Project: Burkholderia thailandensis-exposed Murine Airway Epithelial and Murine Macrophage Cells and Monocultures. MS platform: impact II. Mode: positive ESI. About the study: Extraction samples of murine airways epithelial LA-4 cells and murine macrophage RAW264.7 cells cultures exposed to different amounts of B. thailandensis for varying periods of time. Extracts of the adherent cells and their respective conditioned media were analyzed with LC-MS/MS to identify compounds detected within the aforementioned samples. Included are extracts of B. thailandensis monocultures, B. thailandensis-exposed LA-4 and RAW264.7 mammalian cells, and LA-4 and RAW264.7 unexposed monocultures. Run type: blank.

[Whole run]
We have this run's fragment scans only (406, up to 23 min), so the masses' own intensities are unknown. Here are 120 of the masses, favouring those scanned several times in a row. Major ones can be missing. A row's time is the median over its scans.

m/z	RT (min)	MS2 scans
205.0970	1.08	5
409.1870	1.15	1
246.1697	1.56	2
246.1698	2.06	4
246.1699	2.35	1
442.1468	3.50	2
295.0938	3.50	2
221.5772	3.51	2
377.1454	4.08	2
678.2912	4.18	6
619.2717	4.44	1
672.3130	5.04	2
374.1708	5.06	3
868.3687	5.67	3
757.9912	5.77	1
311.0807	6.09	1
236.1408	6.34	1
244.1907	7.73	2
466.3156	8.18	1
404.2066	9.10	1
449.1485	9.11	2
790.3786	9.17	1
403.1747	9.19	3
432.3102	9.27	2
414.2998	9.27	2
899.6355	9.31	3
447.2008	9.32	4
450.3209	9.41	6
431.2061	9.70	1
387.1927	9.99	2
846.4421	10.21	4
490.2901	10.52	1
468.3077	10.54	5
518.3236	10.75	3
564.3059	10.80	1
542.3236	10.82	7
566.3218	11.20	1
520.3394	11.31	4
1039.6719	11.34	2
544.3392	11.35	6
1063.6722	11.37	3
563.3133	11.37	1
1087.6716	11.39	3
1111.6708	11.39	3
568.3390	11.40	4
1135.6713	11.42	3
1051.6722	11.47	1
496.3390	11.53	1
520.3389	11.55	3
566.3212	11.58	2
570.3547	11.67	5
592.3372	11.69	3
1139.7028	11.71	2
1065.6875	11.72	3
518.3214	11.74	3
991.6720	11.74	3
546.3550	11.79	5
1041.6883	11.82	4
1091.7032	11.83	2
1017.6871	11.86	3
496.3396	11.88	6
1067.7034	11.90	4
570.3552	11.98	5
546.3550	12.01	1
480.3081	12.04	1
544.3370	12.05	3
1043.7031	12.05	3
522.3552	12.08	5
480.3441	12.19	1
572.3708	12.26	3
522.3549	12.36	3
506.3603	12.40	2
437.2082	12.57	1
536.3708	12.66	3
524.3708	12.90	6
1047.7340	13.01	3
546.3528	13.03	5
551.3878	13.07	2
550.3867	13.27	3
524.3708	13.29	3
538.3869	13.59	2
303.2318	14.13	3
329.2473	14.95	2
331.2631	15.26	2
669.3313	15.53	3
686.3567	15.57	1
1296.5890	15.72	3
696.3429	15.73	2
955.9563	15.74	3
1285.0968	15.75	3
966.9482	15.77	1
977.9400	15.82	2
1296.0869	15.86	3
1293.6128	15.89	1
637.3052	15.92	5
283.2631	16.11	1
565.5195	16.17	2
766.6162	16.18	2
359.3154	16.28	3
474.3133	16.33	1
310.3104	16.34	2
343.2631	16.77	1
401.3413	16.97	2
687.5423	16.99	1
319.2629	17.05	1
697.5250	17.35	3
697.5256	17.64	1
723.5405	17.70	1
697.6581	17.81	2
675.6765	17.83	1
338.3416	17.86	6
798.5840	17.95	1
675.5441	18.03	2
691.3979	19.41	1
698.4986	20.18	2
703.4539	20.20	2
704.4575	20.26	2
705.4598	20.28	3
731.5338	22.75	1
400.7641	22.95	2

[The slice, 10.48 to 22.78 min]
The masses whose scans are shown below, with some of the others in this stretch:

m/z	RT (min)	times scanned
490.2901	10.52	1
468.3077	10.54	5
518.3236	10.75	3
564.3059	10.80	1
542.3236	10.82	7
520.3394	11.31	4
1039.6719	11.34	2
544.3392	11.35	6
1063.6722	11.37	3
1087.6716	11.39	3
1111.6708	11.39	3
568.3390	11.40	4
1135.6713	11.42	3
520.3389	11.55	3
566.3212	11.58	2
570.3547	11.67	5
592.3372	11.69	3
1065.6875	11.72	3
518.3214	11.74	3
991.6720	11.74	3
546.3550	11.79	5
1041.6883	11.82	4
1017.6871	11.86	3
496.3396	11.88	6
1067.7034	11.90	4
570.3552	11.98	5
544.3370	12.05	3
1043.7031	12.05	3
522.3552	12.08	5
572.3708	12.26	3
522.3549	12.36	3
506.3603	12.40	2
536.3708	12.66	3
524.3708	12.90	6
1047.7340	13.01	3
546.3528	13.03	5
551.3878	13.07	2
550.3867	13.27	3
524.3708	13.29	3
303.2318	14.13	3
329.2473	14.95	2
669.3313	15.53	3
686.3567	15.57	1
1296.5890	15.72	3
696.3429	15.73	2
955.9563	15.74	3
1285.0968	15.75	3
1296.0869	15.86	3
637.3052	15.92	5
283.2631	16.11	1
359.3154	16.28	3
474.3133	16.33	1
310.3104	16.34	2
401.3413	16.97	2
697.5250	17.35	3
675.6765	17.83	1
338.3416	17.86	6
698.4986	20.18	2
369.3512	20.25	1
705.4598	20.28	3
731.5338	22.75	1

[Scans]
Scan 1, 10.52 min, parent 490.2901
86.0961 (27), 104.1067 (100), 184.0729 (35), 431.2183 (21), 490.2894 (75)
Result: Tentatively the lipid LPC 14:0 (C22H46NO7P, [M+Na]+). (p = 0.68).
Assigned peaks:
  m/z 86.0961 C5H12N+
  m/z 104.1067 C5H14NO+
  m/z 490.2894 C22H46NNaO7P+ precursor

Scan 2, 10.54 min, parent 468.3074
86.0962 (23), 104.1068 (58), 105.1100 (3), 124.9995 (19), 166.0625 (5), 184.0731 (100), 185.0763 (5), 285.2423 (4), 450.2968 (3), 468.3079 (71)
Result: Elutes with scan 1, and together they fit one molecule, C22H46NO7P, as [M+Na]+ there and [M+H]+ here. Fragments are those of a lysophosphatidylcholine. Mass fits LPC 14:0, C22H46NO7P, as [M+H]+. Branching and the place of the chain on the backbone are not determined.
Assigned peaks:
  m/z 86.0962 C5H12N+
  m/z 104.1068 C5H14NO+
  m/z 124.9995 C2H6O4P+
  m/z 166.0625 C5H13NO3P+
  m/z 285.2423 C17H33O3+ (C5H14NO4P lost)
  m/z 468.3079 C22H47NO7P+ precursor

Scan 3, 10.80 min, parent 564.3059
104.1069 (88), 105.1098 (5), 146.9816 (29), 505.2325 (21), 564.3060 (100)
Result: Likely the lipid LPC 20:5 (C28H48NO7P, [M+Na]+). This ion alone may not settle the call. (p = 0.77).
Assigned peaks:
  m/z 104.1069 C5H14NO+
  m/z 146.9816 C2H5NaO4P+
  m/z 505.2325 C25H39NaO7P+ (C3H9N lost)
  m/z 564.3060 C28H48NNaO7P+ precursor

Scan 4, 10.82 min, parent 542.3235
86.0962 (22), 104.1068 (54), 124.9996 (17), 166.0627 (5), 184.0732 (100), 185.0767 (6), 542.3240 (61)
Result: Appears at about the same time as scan 3, and together they fit one molecule, C28H48NO7P, as [M+Na]+ there and [M+H]+ here. Level 3: LPC 20:5 | C28H48NO7P | [M+H]+. Double-bond position and branching are not determined.
Assigned peaks:
  m/z 86.0962 C5H12N+
  m/z 104.1068 C5H14NO+
  m/z 124.9996 C2H6O4P+
  m/z 166.0627 C5H13NO3P+
  m/z 542.3240 C28H49NO7P+ precursor

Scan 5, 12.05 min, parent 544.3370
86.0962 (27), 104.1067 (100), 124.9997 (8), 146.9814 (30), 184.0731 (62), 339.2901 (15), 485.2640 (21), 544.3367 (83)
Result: C26H52NNaO7P+; most likely C26H52NO7P as [M+Na]+. No structure assigned. (p = 0.80).
Assigned peaks:
  m/z 86.0962 C5H12N+
  m/z 104.1067 C5H14NO+
  m/z 146.9814 C2H5NaO4P+
  m/z 485.2640 C23H43NaO7P+ (C3H9N lost)
  m/z 544.3367 C26H52NNaO7P+ precursor

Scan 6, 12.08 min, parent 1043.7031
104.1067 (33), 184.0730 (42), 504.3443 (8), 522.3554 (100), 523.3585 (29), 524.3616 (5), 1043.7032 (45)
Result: Appears at about the same time as scan 5, and together they fit one molecule, C26H52NO7P, as [M+Na]+ there and [2M+H]+ here. The ion is then C52H105N2O14P2+.

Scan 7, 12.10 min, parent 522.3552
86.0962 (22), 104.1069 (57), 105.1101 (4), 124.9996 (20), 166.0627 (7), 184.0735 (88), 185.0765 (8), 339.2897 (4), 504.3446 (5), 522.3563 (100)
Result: Elutes with scan 5, and together they fit one molecule, C26H52NO7P, as [M+Na]+ there and [M+H]+ here. Lipid: LPC 18:1 (C26H52NO7P, [M+H]+).
Assigned peaks:
  m/z 86.0962 C5H12N+
  m/z 104.1069 C5H14NO+
  m/z 124.9996 C2H6O4P+
  m/z 166.0627 C5H13NO3P+
  m/z 339.2897 C21H39O3+ (C5H14NO4P lost)
  m/z 504.3446 C26H51NO6P+ (H2O lost)
  m/z 522.3563 C26H53NO7P+ precursor

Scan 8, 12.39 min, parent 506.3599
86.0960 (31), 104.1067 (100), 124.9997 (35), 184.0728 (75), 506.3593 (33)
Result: Tentatively the lipid LPC O-18:2 (C26H52NO6P, [M+H]+). (p = 0.50).
Assigned peaks:
  m/z 86.0960 C5H12N+
  m/z 104.1067 C5H14NO+
  m/z 124.9997 C2H6O4P+
  m/z 506.3593 C26H53NO6P+ precursor

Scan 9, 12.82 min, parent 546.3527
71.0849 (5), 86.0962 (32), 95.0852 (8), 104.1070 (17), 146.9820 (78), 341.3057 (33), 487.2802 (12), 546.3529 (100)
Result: C26H54NNaO7P+; most likely C26H54NO7P as [M+Na]+. No structure assigned. (p = 0.98). Likely class: Glycerophospholipids.
Assigned peaks:
  m/z 71.0849 C5H11+
  m/z 86.0962 C5H12N+
  m/z 95.0852 C7H11+
  m/z 104.1070 C5H14NO+
  m/z 146.9820 C2H5NaO4P+
  m/z 341.3057 C21H41O3+
  m/z 487.2802 C23H45NaO7P+ (C3H9N lost)
  m/z 546.3529 C26H54NNaO7P+ precursor

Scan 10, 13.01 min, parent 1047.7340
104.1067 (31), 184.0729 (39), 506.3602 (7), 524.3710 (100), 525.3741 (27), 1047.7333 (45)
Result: Elutes with scan 9, and the two masses fit one molecule, C26H54NO7P, as [M+Na]+ there and [2M+H]+ here. That would make the ion C52H109N2O14P2+.

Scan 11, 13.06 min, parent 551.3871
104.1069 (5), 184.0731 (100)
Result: Likely the lipid LPC 20:1 (C28H56NO7P, [M+H]+). The selected precursor is its M+1 isotope peak. (p = 0.82)

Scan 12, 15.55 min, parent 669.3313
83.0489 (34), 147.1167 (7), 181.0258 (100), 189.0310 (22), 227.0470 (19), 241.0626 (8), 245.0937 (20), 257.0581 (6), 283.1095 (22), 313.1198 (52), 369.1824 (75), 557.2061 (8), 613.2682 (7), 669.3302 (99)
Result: C34H55O9P2+; most likely C34H54O9P2 as [M+H]+. No structure assigned. A better scan would help confirm this. (p = 0.79).
Candidates for C34H54O9P2 [M+H]+, with the chance of each:
  15% COP(=O)(OCC1(CO)COP(=O)(Oc2ccc(C(C)(C)C)cc2C(C)(C)C)OC1)Oc1ccc(C(C)(C)C)cc1C(C)(C)C (in silico)
  85% something else
Assigned peaks:
  m/z 83.0489 C5H7O+
  m/z 147.1167 C11H15+
  m/z 181.0258 C5H10O5P+
  m/z 189.0310 C7H10O4P+
  m/z 227.0470 C10H12O4P+
  m/z 241.0626 C11H14O4P+
  m/z 245.0937 C11H18O4P+
  m/z 283.1095 C14H20O4P+
  m/z 313.1198 C15H22O5P+
  m/z 369.1824 C19H30O5P+
  m/z 557.2061 C26H39O9P2+ (C8H16 lost)
  m/z 613.2682 C30H47O9P2+ (C4H8 lost)
  m/z 669.3302 C34H55O9P2+ precursor

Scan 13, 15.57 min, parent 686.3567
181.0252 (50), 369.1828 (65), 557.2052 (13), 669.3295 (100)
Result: Comes out with scan 12, and together they fit one molecule, C34H54O9P2, as [M+H]+ there and [M+NH4]+ here. The ion is then C34H58NO9P2+.
Assigned peaks:
  m/z 181.0252 C5H10O5P+
  m/z 369.1828 C19H30O5P+
  m/z 557.2052 C26H39O9P2+ (C8H19N lost)
  m/z 669.3295 C34H55O9P2+ (NH3 lost)

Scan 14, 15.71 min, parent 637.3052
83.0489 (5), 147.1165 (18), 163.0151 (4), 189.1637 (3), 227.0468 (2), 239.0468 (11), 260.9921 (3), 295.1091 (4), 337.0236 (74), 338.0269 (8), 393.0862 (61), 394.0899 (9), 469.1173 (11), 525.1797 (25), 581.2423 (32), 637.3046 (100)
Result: Ion formula probably C33H51O8P2+. (p = 0.58).
Candidates for C33H50O8P2 [M+H]+, with the chance of each:
  47% CC(C)(C)c1ccc(OP2(=O)OCC3(CO2)COP(=O)(Oc2ccc(C(C)(C)C)cc2C(C)(C)C)OC3)c(C(C)(C)C)c1
  53% something else
Assigned peaks:
  m/z 83.0489 C5H7O+
  m/z 147.1165 C11H15+
  m/z 163.0151 C5H8O4P+
  m/z 239.0468 C11H12O4P+
  m/z 295.1091 C15H20O4P+
  m/z 337.0236 C11H15O8P2+
  m/z 393.0862 C15H23O8P2+
  m/z 469.1173 C21H27O8P2+ (C12H24 lost)
  m/z 525.1797 C25H35O8P2+ (C8H16 lost)
  m/z 581.2423 C29H43O8P2+ (C4H8 lost)
  m/z 637.3046 C33H51O8P2+ precursor

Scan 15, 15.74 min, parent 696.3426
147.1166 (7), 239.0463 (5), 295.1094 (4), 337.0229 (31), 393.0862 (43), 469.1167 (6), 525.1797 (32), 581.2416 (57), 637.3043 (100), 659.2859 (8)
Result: Low-mass fragments fit 147.1166 C11H15+. Tentative formulas, best first: C44H46N3O5+ 0.18. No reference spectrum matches.

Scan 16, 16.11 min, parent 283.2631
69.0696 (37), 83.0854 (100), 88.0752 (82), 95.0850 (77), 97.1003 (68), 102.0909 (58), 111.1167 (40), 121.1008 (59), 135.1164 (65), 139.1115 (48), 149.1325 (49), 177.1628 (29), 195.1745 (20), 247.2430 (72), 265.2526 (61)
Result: C18H35O2+; most likely C18H34O2 as [M+H]+. No structure assigned. (p = 0.84).
Assigned peaks:
  m/z 69.0696 C5H9+
  m/z 83.0854 C6H11+
  m/z 95.0850 C7H11+ (C11H24O2 lost)
  m/z 97.1003 C7H13+ (C11H22O2 lost)
  m/z 111.1167 C8H15+ (C10H20O2 lost)
  m/z 121.1008 C9H13+
  m/z 135.1164 C10H15+
  m/z 139.1115 C9H15O+ (C9H20O lost)
  m/z 149.1325 C11H17+
  m/z 195.1745 C13H23O+ (C5H12O lost)
  m/z 265.2526 C18H33O+ (H2O lost)

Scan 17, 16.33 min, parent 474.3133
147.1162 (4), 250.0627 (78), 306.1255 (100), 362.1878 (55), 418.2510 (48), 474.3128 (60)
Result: Ion formula probably C28H45NO3P+. (p = 0.72). Likely class: Benzene and substituted derivatives.
Candidates for C28H44NO3P [M+H]+, with the chance of each:
  18% CC(C)(C)c1ccc(OP(N)(=O)Oc2ccc(C(C)(C)C)cc2C(C)(C)C)c(C(C)(C)C)c1 (in silico)
  82% something else
Assigned peaks:
  m/z 147.1162 C11H15+
  m/z 250.0627 C12H13NO3P+
  m/z 306.1255 C16H21NO3P+ (C12H24 lost)
  m/z 362.1878 C20H29NO3P+ (C8H16 lost)
  m/z 418.2510 C24H37NO3P+ (C4H8 lost)
  m/z 474.3128 C28H45NO3P+ precursor

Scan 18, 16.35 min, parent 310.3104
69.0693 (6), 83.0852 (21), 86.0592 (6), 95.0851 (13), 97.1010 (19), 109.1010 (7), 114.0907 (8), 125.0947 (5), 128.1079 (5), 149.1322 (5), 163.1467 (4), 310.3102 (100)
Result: C20H40NO+; most likely C20H39NO as [M+H]+. No structure assigned. (p = 0.85).
Assigned peaks:
  m/z 69.0693 C5H9+
  m/z 83.0852 C6H11+
  m/z 86.0592 C4H8NO+
  m/z 95.0851 C7H11+
  m/z 97.1010 C7H13+
  m/z 109.1010 C8H13+
  m/z 114.0907 C6H12NO+ (C14H28 lost)
  m/z 149.1322 C11H17+
  m/z 310.3102 C20H40NO+ precursor

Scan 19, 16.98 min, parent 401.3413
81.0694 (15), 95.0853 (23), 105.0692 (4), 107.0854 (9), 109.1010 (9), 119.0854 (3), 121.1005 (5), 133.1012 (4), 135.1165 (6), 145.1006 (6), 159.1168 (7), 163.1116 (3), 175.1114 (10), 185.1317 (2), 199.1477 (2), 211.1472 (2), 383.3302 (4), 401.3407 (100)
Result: Tentatively 7-Oxocholesterol, CC(C)CCCC(C)C1CCC2C3C(=O)C=C4CC(O)CCC4(C)C3CCC12C (C27H44O2, [M+H]+). (p = 0.61). Likely class: Steroids and steroid derivatives.
Candidates for C27H44O2 [M+H]+, with the chance of each:
  61% 7-Oxocholesterol, CC(C)CCCC(C)C1CCC2C3C(=O)C=C4CC(O)CCC4(C)C3CCC12C
  39% something else
Assigned peaks:
  m/z 81.0694 C6H9+
  m/z 95.0853 C7H11+
  m/z 105.0692 C8H9+
  m/z 107.0854 C8H11+
  m/z 109.1010 C8H13+
  m/z 119.0854 C9H11+
  m/z 121.1005 C9H13+
  m/z 133.1012 C10H13+
  m/z 135.1165 C10H15+
  m/z 145.1006 C11H13+
  m/z 159.1168 C12H15+
  m/z 163.1116 C11H15O+
  m/z 175.1114 C12H15O+
  m/z 185.1317 C14H17+
  m/z 199.1477 C15H19+
  m/z 211.1472 C16H19+
  m/z 383.3302 C27H43O+ (H2O lost)
  m/z 401.3407 C27H45O2+ precursor

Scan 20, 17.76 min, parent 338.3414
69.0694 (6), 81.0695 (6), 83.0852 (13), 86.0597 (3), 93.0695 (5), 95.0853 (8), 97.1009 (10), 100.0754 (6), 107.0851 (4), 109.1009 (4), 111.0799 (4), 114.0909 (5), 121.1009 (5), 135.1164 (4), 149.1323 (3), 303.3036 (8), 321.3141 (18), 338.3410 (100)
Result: C22H44NO+; most likely C22H43NO as [M+H]+. No structure assigned. (p = 0.95). Likely class: Fatty Acyls.
Assigned peaks:
  m/z 69.0694 C5H9+
  m/z 81.0695 C6H9+
  m/z 83.0852 C6H11+
  m/z 86.0597 C4H8NO+
  m/z 93.0695 C7H9+
  m/z 95.0853 C7H11+
  m/z 97.1009 C7H13+
  m/z 100.0754 C5H10NO+
  m/z 107.0851 C8H11+
  m/z 109.1009 C8H13+
  m/z 111.0799 C7H11O+
  m/z 114.0909 C6H12NO+
  m/z 121.1009 C9H13+
  m/z 135.1164 C10H15+
  m/z 149.1323 C11H17+
  m/z 303.3036 C22H39+ (H2O + NH3 lost)
  m/z 321.3141 C22H41O+ (NH3 lost)
  m/z 338.3410 C22H44NO+ precursor

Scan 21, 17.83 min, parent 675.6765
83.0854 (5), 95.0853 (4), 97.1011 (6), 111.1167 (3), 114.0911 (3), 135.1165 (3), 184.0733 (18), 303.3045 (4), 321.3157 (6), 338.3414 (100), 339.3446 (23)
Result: Elutes with scan 20, and together they fit one molecule, C22H43NO, as [M+H]+ there and [2M+H]+ here. So this ion is probably C44H87N2O2+.
Assigned peaks:
  m/z 83.0854 C6H11+
  m/z 97.1011 C7H13+
  m/z 321.3157 C22H41O+
  m/z 338.3414 C22H44NO+

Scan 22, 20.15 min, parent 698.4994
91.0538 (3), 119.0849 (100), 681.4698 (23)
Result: C42H68NO7+; most likely C42H64O7 as [M+NH4]+. No structure assigned. (p = 0.71).
Candidates for C42H64O7 [M+NH4]+, with the chance of each:
  33% CCCCCCCCCCCCCCCCCC(=O)OCC(O)C1OC(c2ccc(C)c(C)c2)OC2COC(c3ccc(C)c(C)c3)OC21
  67% something else
Assigned peaks:
  m/z 119.0849 C9H11+
  m/z 681.4698 C42H65O7+ (NH3 lost)

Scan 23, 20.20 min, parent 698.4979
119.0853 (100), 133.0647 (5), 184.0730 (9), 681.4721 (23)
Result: Ion formula probably C42H68NO7+. (p = 0.73).
Assigned peaks:
  m/z 119.0853 C9H11+
  m/z 133.0647 C9H9O+
  m/z 681.4721 C42H65O7+ (NH3 lost)

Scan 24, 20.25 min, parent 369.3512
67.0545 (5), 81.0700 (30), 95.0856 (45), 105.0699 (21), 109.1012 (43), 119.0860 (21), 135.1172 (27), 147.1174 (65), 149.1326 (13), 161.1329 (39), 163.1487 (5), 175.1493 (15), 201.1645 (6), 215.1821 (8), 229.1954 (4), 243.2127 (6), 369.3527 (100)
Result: Ion formula C27H45+; adduct and structure open. (p = 1.00).
Candidates, with the chance of each:
  14% Cholestan-3-One, CC(C)CCCC(C)C1CCC2C3CCC4CC(=O)CCC4(C)C3CCC12C as [M+H-H2O]+
  5% 5-beta-cholestan-3-beta,6-beta-diol, CC(C)CCCC(C)C1CCC2C3CC(O)C4CC(O)CCC4(C)C3CCC12C as [M+H-2H2O]+
  5% CC(C)CCCC(C)C1CCC2C3CCC4CC(O)CC(O)C4(C)C3CCC12C as [M+H-2H2O]+
  3% 5alpha-Hydroxycholesterol, CC(C)CCCC(C)C1CCC2C3CCC4(O)CC(O)CCC4(C)C3CCC12C as [M+H-2H2O]+
  3% 5beta-cholestane-3alpha,7alpha-diol, CC(C)CCCC(C)C1CCC2C3C(O)CC4CC(O)CCC4(C)C3CCC12C as [M+H-2H2O]+
  70% something else
Assigned peaks:
  m/z 67.0545 C5H7+
  m/z 81.0700 C6H9+
  m/z 95.0856 C7H11+
  m/z 105.0699 C8H9+
  m/z 109.1012 C8H13+
  m/z 119.0860 C9H11+
  m/z 135.1172 C10H15+
  m/z 147.1174 C11H15+
  m/z 149.1326 C11H17+
  m/z 161.1329 C12H17+
  m/z 163.1487 C12H19+
  m/z 229.1954 C17H25+ (C10H20 lost)
  m/z 369.3527 C27H45+ precursor

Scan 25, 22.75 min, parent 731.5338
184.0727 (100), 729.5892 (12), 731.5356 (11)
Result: Ion formula probably C39H76N2O8P+. (p = 0.64)

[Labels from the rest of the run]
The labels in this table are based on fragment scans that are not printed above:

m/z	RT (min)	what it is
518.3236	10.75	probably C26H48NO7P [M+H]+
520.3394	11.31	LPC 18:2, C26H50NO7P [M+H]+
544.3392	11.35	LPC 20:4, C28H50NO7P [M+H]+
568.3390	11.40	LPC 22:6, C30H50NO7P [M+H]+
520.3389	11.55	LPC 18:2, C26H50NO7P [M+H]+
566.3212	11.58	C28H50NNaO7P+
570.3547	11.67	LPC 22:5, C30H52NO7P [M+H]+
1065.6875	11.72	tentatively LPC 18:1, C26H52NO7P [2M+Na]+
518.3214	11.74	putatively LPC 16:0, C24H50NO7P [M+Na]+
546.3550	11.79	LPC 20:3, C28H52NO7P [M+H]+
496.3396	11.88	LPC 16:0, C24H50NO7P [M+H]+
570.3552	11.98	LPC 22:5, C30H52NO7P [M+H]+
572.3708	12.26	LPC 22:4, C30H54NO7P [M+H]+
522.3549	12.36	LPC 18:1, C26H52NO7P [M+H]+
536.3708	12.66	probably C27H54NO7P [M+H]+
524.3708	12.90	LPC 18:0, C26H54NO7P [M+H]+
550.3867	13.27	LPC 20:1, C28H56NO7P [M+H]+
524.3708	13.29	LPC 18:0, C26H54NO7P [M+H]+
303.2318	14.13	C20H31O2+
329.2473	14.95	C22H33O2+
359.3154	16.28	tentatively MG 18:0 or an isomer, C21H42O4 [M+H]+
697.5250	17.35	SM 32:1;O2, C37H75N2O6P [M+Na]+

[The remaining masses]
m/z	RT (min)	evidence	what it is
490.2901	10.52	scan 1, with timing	probably [M+Na]+ of the molecule that gives 468.3077 (LPC 14:0)
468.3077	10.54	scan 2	LPC 14:0, C22H46NO7P [M+H]+
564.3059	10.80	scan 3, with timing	probably [M+Na]+ of the molecule that gives 542.3236 (LPC 20:5)
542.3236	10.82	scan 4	LPC 20:5, C28H48NO7P [M+H]+
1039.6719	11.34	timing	probably [2M+H]+ of the molecule that gives 520.3394 (LPC 18:2)
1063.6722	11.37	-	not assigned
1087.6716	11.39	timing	probably [2M+H]+ of the molecule that gives 544.3392 (LPC 20:4)
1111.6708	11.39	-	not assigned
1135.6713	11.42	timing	probably [2M+H]+ of the molecule that gives 568.3390 (LPC 22:6)
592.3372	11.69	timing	probably [M+Na]+ of the molecule that gives 570.3547 (LPC 22:5)
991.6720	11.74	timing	probably [2M+H]+ of the molecule that gives 518.3214 (putatively LPC 16:0)
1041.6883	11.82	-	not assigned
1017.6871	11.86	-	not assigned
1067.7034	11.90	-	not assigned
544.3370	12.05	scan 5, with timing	probably [M+Na]+ of the molecule that gives 522.3552 (LPC 18:1)
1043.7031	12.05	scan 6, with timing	probably [2M+H]+ of the molecule that gives 522.3552 (LPC 18:1)
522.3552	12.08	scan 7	LPC 18:1, C26H52NO7P [M+H]+
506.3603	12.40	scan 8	tentatively LPC O-18:2, C26H52NO6P [M+H]+
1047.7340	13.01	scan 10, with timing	probably [2M+H]+ of the molecule that gives 546.3528 (C26H54NO7P)
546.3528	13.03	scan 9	probably C26H54NO7P [M+Na]+
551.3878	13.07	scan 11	perhaps an isotope peak of C28H57NO7P+
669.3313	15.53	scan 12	probably C34H54O9P2 [M+H]+
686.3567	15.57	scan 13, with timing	probably [M+NH4]+ of the molecule that gives 669.3313 (C34H54O9P2)
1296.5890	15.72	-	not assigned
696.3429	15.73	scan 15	not assigned
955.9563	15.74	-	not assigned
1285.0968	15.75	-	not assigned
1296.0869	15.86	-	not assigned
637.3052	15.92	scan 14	tentatively C33H51O8P2+
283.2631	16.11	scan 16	probably C18H34O2 [M+H]+
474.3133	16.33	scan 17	tentatively C28H45NO3P+
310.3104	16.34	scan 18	probably C20H39NO [M+H]+
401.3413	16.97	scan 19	tentatively 7-Oxocholesterol, C27H44O2 [M+H]+
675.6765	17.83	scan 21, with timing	probably [2M+H]+ of the molecule that gives 338.3416 (C22H43NO)
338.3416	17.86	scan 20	probably C22H43NO [M+H]+
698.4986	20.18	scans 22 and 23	probably C42H64O7 [M+NH4]+
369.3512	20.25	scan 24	C27H45+
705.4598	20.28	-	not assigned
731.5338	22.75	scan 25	tentatively C39H76N2O8P+

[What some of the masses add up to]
- At 10.54 min, 2 masses probably come from one molecule, LPC 14:0 (C22H46NO7P): 468.3077 [M+H]+ and 490.2901 [M+Na]+.
- At 10.82 min, 2 masses probably come from one molecule, LPC 20:5 (C28H48NO7P): 542.3236 [M+H]+ and 564.3059 [M+Na]+.
- At 11.31 min, 2 masses probably come from one molecule, LPC 18:2 (C26H50NO7P): 520.3394 [M+H]+ and 1039.6719 [2M+H]+.
- At 11.35 min, 2 masses probably come from one molecule, LPC 20:4 (C28H50NO7P): 544.3392 [M+H]+ and 1087.6716 [2M+H]+.
- At 11.40 min, 2 masses probably come from one molecule, LPC 22:6 (C30H50NO7P): 568.3390 [M+H]+ and 1135.6713 [2M+H]+.
- At 11.67 min, 2 masses probably come from one molecule, LPC 22:5 (C30H52NO7P): 570.3547 [M+H]+ and 592.3372 [M+Na]+.
- At 11.74 min, 2 masses probably come from one molecule, putatively LPC 16:0 (C24H50NO7P): 518.3214 [M+Na]+ and 991.6720 [2M+H]+.
- At 12.08 min, 3 masses probably come from one molecule, LPC 18:1 (C26H52NO7P): 522.3552 [M+H]+, 544.3370 [M+Na]+ and 1043.7031 [2M+H]+.
- At 13.03 min, 2 masses probably come from one molecule, C26H54NO7P: 546.3528 [M+Na]+ and 1047.7340 [2M+H]+.
- At 15.53 min, 2 masses probably come from one molecule, C34H54O9P2: 669.3313 [M+H]+ and 686.3567 [M+NH4]+.
- At 17.86 min, 2 masses probably come from one molecule, C22H43NO: 338.3416 [M+H]+ and 675.6765 [2M+H]+.